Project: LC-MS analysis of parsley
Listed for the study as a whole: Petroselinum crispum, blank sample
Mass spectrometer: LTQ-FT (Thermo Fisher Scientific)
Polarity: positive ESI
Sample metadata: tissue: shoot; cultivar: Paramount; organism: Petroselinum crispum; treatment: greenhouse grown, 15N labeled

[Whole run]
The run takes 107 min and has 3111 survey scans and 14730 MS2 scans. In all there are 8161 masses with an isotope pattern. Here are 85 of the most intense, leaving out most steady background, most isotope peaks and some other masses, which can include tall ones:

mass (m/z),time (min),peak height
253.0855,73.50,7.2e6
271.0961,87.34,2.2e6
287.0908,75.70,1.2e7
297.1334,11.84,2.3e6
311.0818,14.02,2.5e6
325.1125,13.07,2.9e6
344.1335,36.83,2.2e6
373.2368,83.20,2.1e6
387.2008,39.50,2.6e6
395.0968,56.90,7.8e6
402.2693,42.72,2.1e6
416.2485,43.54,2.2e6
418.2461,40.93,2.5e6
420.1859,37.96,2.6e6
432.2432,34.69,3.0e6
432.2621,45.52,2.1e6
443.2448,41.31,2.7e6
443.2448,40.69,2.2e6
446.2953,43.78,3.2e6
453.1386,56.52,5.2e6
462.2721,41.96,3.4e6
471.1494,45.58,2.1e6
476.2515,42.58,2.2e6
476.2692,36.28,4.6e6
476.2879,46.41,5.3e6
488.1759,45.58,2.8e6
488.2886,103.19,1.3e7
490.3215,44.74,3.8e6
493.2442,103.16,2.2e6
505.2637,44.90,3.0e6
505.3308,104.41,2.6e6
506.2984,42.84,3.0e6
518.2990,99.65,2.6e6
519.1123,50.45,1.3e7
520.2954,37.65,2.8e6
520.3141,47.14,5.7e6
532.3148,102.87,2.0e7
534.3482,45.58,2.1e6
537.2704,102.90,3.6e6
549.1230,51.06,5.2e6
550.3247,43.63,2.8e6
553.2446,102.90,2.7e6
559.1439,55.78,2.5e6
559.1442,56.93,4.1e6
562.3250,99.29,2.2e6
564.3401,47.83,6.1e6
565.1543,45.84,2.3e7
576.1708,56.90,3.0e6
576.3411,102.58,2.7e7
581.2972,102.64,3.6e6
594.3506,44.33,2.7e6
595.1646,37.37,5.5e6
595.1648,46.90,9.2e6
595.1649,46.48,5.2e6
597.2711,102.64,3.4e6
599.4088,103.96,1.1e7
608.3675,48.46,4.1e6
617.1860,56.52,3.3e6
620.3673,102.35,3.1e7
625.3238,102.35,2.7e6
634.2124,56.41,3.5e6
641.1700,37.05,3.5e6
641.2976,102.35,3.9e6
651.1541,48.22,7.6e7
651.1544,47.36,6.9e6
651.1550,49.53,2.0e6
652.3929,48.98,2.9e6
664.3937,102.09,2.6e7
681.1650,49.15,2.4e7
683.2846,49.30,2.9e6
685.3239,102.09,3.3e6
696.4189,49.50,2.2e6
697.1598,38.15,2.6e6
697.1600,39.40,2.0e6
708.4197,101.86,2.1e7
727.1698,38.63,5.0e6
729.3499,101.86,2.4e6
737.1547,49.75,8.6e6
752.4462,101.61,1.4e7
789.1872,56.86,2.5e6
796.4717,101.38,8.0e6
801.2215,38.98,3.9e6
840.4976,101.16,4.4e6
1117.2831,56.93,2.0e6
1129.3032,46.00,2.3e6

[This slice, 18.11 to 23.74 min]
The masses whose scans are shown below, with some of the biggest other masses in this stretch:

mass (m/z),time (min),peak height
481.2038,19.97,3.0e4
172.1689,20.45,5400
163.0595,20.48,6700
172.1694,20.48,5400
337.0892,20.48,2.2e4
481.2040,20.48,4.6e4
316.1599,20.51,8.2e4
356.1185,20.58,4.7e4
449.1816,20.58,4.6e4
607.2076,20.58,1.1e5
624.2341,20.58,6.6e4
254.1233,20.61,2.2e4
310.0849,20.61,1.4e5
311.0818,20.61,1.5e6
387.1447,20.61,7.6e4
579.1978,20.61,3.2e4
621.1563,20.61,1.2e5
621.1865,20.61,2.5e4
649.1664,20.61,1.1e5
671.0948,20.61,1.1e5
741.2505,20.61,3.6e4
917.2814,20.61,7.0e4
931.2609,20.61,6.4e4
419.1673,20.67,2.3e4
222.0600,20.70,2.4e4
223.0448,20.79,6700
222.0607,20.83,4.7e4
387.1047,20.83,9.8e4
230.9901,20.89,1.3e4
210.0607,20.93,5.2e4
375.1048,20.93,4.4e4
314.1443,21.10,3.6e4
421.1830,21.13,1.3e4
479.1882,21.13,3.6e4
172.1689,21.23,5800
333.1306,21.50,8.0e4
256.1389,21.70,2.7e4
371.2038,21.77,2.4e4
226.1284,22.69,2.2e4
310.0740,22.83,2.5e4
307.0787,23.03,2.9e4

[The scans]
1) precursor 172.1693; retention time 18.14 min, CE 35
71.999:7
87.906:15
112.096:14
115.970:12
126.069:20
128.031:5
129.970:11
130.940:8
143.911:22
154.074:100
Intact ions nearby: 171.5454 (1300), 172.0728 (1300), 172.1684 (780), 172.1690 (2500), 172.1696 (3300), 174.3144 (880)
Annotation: Tentative composition C10H22NO+. Much of the strong signal is not assigned to this ion. The spectrum may be mixed.

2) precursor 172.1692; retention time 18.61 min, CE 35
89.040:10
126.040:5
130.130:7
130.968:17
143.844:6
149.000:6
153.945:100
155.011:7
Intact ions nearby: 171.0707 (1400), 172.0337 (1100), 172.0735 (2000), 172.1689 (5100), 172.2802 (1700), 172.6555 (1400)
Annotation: Tentative composition C10H22NO+. Much of the strong signal is not assigned to this ion. The spectrum may be mixed.

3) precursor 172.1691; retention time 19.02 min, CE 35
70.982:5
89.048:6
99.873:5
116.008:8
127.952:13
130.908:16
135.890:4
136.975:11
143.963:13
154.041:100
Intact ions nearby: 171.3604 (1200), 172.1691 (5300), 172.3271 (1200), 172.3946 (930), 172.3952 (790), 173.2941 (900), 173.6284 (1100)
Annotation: Tentative composition C10H22NO+. A better scan would help confirm this. Much of the strong signal is not assigned to this ion.

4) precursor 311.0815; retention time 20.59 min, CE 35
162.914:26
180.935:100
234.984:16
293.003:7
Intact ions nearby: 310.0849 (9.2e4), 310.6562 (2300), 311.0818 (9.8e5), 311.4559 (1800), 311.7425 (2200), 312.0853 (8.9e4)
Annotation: Tentative composition C12H15N4O4S+. A better scan would help confirm this. Much of the strong signal is not assigned to this ion.

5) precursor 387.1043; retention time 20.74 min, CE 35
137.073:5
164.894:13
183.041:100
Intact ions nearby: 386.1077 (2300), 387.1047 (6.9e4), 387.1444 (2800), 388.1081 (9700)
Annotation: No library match. Ranked ion formulas (unconfirmed): C13H24O11P+, score 0.49.

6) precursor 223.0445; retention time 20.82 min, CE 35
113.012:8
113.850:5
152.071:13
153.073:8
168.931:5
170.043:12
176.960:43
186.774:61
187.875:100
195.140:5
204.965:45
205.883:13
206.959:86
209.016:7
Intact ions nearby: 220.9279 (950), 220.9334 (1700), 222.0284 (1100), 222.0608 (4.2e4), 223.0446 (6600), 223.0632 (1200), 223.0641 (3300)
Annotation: Likely inorganic or metal-containing ion.

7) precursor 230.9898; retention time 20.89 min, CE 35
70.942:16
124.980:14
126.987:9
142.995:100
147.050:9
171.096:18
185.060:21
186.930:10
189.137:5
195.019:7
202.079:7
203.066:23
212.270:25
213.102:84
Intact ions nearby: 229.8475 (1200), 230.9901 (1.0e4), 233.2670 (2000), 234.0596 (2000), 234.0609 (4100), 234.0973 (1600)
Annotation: Tentative composition C6H8KO7+. This ion alone may not settle the call. Much of the strong signal is not assigned to this ion.

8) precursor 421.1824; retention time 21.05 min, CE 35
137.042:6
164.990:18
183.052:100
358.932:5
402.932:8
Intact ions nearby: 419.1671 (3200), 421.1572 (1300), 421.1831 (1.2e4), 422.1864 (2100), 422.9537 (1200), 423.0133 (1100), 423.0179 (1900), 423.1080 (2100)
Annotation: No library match. No formula scored well.

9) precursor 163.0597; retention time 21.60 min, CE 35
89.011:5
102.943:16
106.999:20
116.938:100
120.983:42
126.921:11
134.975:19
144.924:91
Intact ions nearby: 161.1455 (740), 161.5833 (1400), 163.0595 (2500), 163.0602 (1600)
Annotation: Tentative composition C6H11O5+. A better scan would help confirm this. Much of the strong signal is not assigned to this ion.

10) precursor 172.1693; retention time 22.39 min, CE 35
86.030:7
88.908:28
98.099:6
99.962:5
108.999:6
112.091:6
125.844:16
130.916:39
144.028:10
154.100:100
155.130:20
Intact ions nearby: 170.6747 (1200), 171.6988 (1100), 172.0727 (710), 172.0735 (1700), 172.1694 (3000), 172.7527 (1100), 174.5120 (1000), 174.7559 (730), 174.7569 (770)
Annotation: Tentative composition C10H22NO+. A better scan would help confirm this. Much of the strong signal is not assigned to this ion. The spectrum may be mixed.

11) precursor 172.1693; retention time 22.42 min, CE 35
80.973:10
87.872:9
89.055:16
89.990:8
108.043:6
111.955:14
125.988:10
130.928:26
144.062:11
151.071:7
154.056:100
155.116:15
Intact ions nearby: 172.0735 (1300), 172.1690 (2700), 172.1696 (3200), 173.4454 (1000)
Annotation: Tentative composition C10H22NO+. Much of the strong signal is not assigned to this ion. The spectrum may be mixed.

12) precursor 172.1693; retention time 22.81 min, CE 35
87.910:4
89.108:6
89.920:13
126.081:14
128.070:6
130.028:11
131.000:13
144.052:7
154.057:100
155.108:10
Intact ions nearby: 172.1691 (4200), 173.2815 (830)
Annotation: Tentative composition C10H22NO+. Much of the strong signal is not assigned to this ion.

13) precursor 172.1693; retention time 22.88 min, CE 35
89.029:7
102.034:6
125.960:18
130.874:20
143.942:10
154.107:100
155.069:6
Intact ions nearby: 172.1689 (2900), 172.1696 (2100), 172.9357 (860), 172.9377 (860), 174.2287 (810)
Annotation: Tentative composition C10H22NO+. A better scan would help confirm this. Much of the strong signal is not assigned to this ion. The spectrum may be mixed.

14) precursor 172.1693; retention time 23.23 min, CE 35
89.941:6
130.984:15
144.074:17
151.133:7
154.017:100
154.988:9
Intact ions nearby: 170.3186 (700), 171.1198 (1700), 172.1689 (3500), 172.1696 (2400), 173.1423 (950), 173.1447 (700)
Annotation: Tentative composition C10H22NO+. A better scan would help confirm this. Much of the strong signal is not assigned to this ion.

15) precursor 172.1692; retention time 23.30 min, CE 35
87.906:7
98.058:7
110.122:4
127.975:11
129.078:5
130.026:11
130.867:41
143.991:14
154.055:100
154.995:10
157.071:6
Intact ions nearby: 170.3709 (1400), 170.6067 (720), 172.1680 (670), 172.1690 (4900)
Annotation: Tentative composition C10H22NO+. Much of the strong signal is not assigned to this ion.

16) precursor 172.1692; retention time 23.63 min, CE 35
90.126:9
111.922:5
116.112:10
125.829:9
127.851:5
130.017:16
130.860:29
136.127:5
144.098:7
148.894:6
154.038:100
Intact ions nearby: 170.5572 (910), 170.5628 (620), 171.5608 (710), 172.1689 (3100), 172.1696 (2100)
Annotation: Tentative composition C10H22NO+. A better scan would help confirm this. Much of the strong signal is not assigned to this ion.

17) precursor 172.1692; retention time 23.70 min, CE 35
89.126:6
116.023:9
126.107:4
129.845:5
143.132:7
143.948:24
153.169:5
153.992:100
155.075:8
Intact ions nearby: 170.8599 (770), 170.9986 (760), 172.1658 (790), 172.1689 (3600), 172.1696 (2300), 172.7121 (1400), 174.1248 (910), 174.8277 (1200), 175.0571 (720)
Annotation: Tentative composition C10H22NO+. Much of the strong signal is not assigned to this ion. The spectrum may be mixed.

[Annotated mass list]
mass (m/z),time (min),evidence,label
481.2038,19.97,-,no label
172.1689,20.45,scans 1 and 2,tentatively C10H22NO+ (the spectrum may be mixed)
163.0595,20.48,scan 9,tentatively C6H11O5+ (the spectrum may be mixed)
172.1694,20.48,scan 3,tentatively C10H22NO+ (the spectrum may be mixed)
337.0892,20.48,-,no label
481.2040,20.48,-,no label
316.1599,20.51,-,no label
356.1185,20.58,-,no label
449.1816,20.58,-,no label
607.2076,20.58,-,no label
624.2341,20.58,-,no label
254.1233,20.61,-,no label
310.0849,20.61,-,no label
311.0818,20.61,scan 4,tentatively C12H15N4O4S+ (the spectrum may be mixed)
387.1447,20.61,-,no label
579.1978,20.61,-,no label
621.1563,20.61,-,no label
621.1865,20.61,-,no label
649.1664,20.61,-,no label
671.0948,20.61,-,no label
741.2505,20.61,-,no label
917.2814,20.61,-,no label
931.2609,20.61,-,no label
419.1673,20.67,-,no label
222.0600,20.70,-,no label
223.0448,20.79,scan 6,probably an inorganic or metal-containing ion
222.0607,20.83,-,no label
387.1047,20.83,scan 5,no label
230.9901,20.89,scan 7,tentatively C6H8KO7+ (the spectrum may be mixed)
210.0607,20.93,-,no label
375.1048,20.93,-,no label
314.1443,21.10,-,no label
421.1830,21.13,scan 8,no label
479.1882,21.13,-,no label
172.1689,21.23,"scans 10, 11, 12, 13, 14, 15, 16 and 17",tentatively C10H22NO+ (the spectrum may be mixed)
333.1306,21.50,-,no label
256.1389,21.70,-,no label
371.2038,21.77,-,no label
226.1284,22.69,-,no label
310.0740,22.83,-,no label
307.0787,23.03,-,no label